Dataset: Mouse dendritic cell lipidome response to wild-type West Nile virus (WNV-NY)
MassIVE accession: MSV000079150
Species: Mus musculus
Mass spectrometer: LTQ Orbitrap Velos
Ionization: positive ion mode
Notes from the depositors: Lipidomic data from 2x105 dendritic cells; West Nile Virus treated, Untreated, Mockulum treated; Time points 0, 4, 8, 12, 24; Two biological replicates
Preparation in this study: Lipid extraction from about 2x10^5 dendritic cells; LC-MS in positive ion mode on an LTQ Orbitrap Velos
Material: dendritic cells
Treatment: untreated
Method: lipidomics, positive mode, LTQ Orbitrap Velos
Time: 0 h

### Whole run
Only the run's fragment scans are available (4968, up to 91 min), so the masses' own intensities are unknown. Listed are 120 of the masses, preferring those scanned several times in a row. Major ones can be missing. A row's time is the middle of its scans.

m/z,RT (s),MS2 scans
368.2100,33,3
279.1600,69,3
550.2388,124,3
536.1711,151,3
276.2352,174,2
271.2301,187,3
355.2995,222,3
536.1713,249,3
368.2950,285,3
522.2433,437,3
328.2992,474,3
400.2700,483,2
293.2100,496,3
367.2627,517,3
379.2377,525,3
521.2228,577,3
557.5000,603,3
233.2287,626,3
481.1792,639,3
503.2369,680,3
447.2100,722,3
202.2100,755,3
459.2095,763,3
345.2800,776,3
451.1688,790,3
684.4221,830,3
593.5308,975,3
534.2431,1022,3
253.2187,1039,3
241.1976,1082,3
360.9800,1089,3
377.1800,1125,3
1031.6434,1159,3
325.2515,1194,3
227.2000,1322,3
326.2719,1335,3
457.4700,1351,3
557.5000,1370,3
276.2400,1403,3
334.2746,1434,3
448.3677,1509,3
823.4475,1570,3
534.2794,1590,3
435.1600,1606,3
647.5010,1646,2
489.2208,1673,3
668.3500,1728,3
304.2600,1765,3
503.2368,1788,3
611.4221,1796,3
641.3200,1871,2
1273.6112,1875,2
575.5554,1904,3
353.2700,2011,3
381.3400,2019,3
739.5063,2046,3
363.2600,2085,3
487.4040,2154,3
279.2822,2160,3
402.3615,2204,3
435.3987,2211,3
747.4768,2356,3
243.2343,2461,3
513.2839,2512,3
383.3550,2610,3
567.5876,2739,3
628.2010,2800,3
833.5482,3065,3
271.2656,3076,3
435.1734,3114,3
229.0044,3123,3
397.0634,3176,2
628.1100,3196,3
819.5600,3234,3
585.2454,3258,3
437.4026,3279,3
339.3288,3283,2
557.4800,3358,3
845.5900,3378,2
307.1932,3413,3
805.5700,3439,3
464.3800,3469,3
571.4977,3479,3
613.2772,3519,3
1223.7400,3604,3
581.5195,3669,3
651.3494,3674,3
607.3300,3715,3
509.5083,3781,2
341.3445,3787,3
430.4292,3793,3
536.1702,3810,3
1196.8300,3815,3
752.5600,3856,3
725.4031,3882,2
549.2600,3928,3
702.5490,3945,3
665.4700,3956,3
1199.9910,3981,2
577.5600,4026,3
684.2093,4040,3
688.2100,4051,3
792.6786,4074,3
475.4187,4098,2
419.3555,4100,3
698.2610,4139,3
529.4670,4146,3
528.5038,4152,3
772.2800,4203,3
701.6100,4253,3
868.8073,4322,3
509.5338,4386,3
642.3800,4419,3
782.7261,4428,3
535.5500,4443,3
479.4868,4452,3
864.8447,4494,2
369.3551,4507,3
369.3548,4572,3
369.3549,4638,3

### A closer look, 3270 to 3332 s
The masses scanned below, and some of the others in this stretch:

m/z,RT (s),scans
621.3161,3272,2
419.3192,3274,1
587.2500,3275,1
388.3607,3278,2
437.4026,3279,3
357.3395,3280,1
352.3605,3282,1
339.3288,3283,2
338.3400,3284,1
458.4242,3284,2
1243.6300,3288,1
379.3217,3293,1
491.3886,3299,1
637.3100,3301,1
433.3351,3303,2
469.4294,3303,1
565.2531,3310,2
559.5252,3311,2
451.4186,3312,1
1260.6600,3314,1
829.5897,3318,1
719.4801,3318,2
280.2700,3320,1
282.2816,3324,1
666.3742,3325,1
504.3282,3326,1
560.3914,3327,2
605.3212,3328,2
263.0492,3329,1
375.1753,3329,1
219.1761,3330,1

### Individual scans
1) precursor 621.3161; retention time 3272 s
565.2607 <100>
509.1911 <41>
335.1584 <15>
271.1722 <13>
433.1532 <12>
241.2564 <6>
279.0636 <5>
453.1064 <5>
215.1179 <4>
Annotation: The ion is C33H51O7P2+. This scan alone may not settle the call.

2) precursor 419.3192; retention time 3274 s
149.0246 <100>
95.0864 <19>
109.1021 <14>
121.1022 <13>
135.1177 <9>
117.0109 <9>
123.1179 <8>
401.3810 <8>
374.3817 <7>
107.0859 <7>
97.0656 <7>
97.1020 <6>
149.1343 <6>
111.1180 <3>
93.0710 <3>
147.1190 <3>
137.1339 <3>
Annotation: Ion C26H43O4+, likely [M+H]+ of C26H42O4; structure open. Likely class: Benzene and substituted derivatives.
Chance of each structure for C26H42O4 [M+H]+: Diisononyl phthalate, CC(C)CCCCCCOC(=O)c1ccccc1C(=O)OCCCCCCC(C)C 0.24; 2-(16-methylheptadecoxycarbonyl)benzoic acid, CC(C)CCCCCCCCCCCCCCCOC(=O)c1ccccc1C(=O)O 0.07; 2-octadecoxycarbonylbenzoic acid, CCCCCCCCCCCCCCCCCCOC(=O)c1ccccc1C(=O)O 0.06; Octyl decyl phthalate, CCCCCCCCCCOC(=O)c1ccccc1C(=O)OCCCCCCCC 0.04; bis(2,3-dimethylheptan-2-yl) benzene-1,2-dicarboxylate, CCCCC(C)C(C)(C)OC(=O)c1ccccc1C(=O)OC(C)(C)C(C)CCCC 0.03; none of these 0.56
Annotated peaks: m/z 149.1343 C11H17+; m/z 149.0246 C8H5O3+; m/z 135.1177 C10H15+; m/z 123.1179 C9H15+; m/z 121.1022 C9H13+; m/z 109.1021 C8H13+; m/z 107.0859 C8H11+; m/z 97.1020 C7H13+; m/z 97.0656 C6H9O+; m/z 95.0864 C7H11+

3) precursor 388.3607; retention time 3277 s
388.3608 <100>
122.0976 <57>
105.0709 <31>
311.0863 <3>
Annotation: Ion C26H46NO+, likely [M+H]+ of C26H45NO; structure open. Likely class: Fatty Acyls.
Chance of each structure for C26H45NO [M+H]+: N-(2-phenylethyl)octadecanamide, CCCCCCCCCCCCCCCCCC(=O)NCCc1ccccc1 (in silico) 0.17; none of these 0.83
Annotated peaks: m/z 388.3608 precursor; m/z 122.0976 C8H12N+; m/z 105.0709 C8H9+

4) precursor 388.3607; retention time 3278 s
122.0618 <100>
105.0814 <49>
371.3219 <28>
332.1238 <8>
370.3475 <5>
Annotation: Tentative composition C26H46NO+.
Chance of each structure for C26H45NO [M+H]+: N-nonadecylbenzamide, CCCCCCCCCCCCCCCCCCCNC(=O)c1ccccc1 0.14; N-hexadecyl-4-propan-2-ylbenzamide, CCCCCCCCCCCCCCCCNC(=O)c1ccc(C(C)C)cc1 0.03; none of these 0.83
Annotated peaks: m/z 122.0618 C7H8NO+

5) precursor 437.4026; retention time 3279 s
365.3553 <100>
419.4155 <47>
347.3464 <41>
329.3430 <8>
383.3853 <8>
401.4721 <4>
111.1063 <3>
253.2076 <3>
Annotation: Tentative composition C28H53O3+. This scan alone may not settle the call. Some main peaks are unassigned, so the spectrum may be mixed.

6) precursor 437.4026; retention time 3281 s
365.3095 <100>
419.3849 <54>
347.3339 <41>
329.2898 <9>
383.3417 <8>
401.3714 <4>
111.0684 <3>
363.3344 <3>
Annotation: Tentative composition C28H53O3+.
Annotated peaks: m/z 365.3095 C23H41O3+ loss of C5H12; m/z 347.3339 C24H43O+ loss of C4H10O2

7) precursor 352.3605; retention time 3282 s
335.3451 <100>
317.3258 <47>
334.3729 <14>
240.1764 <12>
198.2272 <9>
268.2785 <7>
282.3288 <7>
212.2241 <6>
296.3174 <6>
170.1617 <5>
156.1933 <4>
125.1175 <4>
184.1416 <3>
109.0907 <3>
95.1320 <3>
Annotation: Tentative composition C23H46NO+. This scan alone may not settle the call.

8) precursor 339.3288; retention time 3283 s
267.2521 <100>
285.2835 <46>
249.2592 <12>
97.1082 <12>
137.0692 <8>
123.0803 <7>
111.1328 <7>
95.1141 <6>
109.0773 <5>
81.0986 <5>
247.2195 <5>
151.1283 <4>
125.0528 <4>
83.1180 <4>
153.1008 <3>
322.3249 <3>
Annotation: The ion is C22H43O2+. This scan alone may not settle the call. Some main peaks are unassigned, so the spectrum may be mixed.

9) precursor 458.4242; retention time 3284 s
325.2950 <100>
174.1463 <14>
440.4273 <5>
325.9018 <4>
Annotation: Tentative composition C27H56NO4+. This scan alone may not settle the call.

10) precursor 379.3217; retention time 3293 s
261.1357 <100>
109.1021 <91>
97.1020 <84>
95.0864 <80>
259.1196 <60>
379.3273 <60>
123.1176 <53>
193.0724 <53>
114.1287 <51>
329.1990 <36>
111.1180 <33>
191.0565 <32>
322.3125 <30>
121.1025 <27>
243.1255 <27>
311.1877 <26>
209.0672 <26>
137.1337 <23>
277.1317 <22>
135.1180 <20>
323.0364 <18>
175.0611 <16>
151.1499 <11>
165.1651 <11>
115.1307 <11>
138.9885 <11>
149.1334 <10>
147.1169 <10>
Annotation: Low-mass fragments fit 165.1651 C12H21+, 151.1499 C11H19+, 149.1334 C11H17+, 137.1337 C10H17+, 135.1180 C10H15+, 123.1176 C9H15+, 121.1025 C9H13+, 114.1287 C7H16N+, 111.1180 C8H15+, 109.1021 C8H13+, 97.1020 C7H13+, 95.0864 C7H11+. No formula scored well. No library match.

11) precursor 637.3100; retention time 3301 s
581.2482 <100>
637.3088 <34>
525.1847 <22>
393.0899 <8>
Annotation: Losses from the precursor: C4H8 to 581.2482. Ranked ion formulas (unconfirmed): C29H49O15+, score 0.39; C27H50NaO15+, score 0.10; C33H49O10S+, score 0.08. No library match.

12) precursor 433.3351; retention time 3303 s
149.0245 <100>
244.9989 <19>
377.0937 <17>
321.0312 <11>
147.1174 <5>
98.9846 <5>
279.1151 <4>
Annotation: Low-mass fragments fit 147.1174 C11H15+. Ranked ion formulas (unconfirmed): C27H45O4+, score 0.26. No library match.

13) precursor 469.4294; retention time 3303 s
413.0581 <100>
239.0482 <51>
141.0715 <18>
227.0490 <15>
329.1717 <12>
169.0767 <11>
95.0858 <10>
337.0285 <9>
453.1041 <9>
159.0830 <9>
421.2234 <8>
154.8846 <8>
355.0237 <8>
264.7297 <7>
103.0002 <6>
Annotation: Low-mass fragments fit 141.0715 C11H9+, 95.0858 C7H11+. No formula scored well. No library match.

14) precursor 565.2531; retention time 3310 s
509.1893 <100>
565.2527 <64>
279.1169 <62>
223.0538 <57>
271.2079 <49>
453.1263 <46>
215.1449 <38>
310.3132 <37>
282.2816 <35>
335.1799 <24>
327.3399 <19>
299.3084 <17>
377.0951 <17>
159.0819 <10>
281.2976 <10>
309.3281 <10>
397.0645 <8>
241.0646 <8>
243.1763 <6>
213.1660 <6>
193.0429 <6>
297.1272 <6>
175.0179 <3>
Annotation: Tentative composition C29H43O7P2+.
Annotated peaks: m/z 565.2527 precursor; m/z 509.1893 C25H35O7P2+ loss of C4H8; m/z 453.1263 C21H27O7P2+; m/z 397.0645 C17H19O7P2+; m/z 377.0951 C15H23O7P2+; m/z 335.1799 C19H28O3P+; m/z 297.1272 C15H22O4P+; m/z 279.1169 C15H20O3P+; m/z 271.2079 C19H27O+; m/z 243.1763 C17H23O+; m/z 241.0646 C11H14O4P+; m/z 223.0538 C11H12O3P+; m/z 215.1449 C15H19O+; m/z 213.1660 C16H21+; m/z 159.0819 C11H11O+

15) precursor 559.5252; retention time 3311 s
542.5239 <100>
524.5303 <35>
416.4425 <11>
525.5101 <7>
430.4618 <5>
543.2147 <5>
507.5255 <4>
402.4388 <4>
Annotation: Tentative composition C36H67N2O2+. This scan alone may not settle the call.
Annotated peaks: m/z 542.5239 C36H66N2O+•

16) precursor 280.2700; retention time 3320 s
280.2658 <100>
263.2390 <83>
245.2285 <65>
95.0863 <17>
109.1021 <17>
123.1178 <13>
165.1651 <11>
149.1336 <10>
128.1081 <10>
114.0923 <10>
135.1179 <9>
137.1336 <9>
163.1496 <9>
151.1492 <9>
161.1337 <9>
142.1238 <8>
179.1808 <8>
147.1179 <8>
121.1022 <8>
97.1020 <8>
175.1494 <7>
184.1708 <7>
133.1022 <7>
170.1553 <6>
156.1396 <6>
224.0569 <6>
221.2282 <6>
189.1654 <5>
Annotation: No formula scored well. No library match.

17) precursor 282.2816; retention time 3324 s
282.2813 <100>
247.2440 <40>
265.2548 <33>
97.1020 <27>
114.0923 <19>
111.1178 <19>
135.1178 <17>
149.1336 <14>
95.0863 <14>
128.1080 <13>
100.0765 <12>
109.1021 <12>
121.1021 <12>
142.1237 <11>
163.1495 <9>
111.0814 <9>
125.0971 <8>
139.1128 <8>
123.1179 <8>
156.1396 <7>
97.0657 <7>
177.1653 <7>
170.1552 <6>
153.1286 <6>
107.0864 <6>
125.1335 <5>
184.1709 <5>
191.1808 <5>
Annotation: Tentatively the lipid FA 18:1 amide (C18H35NO, [M+H]+).
Annotated peaks: m/z 282.2813 precursor; m/z 265.2548 C18H33O+ loss of NH3; m/z 247.2440 C18H31+ loss of H2O + NH3; m/z 184.1709 C11H22NO+ loss of C7H14; m/z 170.1552 C10H20NO+; m/z 156.1396 C9H18NO+; m/z 153.1286 C10H17O+; m/z 149.1336 C11H17+; m/z 142.1237 C8H16NO+; m/z 139.1128 C9H15O+; m/z 135.1178 C10H15+; m/z 128.1080 C7H14NO+; m/z 125.1335 C9H17+; m/z 125.0971 C8H13O+; m/z 123.1179 C9H15+; m/z 121.1021 C9H13+; m/z 114.0923 C6H12NO+; m/z 111.1178 C8H15+; m/z 111.0814 C7H11O+; m/z 109.1021 C8H13+; m/z 107.0864 C8H11+; m/z 100.0765 C5H10NO+; m/z 97.1020 C7H13+; m/z 97.0657 C6H9O+; m/z 95.0863 C7H11+

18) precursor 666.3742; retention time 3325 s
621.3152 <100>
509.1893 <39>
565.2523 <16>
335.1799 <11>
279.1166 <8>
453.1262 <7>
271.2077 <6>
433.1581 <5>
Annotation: Losses from the precursor: C2H7N to 621.3152. Ranked ion formulas (unconfirmed): C35H58NO7P2+, score 0.42. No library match.

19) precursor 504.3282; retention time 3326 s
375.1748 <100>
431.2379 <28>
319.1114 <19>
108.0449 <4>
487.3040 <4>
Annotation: Ion C29H47NO4P+, likely [M+NH4]+ of C29H43O4P; structure open.
Chance of each structure for C29H43O4P [M+NH4]+: CC(C)(C)c1cc2c(c(C(C)(C)C)c1)OP(=O)(O)Oc1c(cc(C(C)(C)C)cc1C(C)(C)C)C2 0.37; none of these 0.63
Annotated peaks: m/z 431.2379 C25H36O4P+ loss of C4H11N; m/z 375.1748 C21H28O4P+; m/z 319.1114 C17H20O4P+

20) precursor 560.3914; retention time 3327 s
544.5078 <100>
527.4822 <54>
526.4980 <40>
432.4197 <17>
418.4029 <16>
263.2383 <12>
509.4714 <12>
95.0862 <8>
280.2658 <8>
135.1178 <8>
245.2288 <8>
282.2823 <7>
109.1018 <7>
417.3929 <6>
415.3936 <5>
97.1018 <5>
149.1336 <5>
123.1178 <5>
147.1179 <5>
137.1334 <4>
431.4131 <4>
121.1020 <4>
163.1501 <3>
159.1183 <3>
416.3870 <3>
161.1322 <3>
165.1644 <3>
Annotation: Low-mass fragments fit 135.1178 C10H15+, 109.1018 C8H13+, 97.1018 C7H13+, 95.0862 C7H11+. No formula scored well. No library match.

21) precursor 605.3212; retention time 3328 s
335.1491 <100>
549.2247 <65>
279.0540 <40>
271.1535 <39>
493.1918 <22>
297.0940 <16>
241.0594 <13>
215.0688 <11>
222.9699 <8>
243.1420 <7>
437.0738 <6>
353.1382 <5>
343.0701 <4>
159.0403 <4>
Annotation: The ion is C33H51O6P2+. This scan alone may not settle the call.

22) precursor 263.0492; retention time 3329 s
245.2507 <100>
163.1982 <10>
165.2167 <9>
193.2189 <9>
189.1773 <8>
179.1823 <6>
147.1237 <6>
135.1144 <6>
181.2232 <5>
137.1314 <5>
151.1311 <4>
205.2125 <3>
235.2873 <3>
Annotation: Tentative composition C13H12O4P+. This scan alone may not settle the call. Some main peaks are unassigned, so the spectrum may be mixed.

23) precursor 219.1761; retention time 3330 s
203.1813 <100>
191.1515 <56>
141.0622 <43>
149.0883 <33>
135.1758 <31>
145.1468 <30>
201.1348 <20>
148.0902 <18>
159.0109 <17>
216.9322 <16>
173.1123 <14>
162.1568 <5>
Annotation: The ion is C15H23O+. Some main peaks are unassigned, so the spectrum may be mixed.

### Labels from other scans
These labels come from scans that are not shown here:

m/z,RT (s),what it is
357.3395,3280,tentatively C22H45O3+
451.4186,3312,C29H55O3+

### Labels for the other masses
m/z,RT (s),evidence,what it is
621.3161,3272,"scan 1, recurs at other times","probably C33H51O7P2+ (perhaps background, or a peak's tail)"
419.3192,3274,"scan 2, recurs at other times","probably C26H42O4 [M+H]+ (perhaps background, or a peak's tail)"
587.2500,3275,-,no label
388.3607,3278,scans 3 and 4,probably C26H45NO [M+H]+
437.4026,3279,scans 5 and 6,tentatively C28H53O3+ (the spectrum may be mixed)
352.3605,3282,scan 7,tentatively C23H46NO+
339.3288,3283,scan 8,probably C22H43O2+ (the spectrum may be mixed)
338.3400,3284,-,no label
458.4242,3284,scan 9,tentatively C27H56NO4+
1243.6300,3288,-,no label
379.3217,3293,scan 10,no label
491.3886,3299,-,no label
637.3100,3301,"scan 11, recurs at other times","no label (perhaps background, or a peak's tail)"
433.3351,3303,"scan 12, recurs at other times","no label (perhaps background, or a peak's tail)"
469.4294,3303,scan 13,no label
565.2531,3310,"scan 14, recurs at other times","tentatively C29H43O7P2+ (perhaps background, or a peak's tail)"
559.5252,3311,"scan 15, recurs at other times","tentatively C36H67N2O2+ (perhaps background, or a peak's tail)"
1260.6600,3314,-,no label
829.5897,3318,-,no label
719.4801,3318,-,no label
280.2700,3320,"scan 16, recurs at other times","no label (perhaps background, or a peak's tail)"
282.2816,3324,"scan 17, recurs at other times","tentatively FA 18:1 amide, C18H35NO [M+H]+, usually a lab contaminant (perhaps background, or a peak's tail)"
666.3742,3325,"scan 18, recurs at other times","no label (perhaps background, or a peak's tail)"
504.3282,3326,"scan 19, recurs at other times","probably C29H43O4P [M+NH4]+ (perhaps background, or a peak's tail)"
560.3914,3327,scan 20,no label
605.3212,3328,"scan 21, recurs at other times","probably C33H51O6P2+ (perhaps background, or a peak's tail)"
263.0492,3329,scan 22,tentatively C13H12O4P+ (the spectrum may be mixed)
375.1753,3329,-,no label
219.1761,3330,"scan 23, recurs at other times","probably C15H23O+ (the spectrum may be mixed) (perhaps background, or a peak's tail)"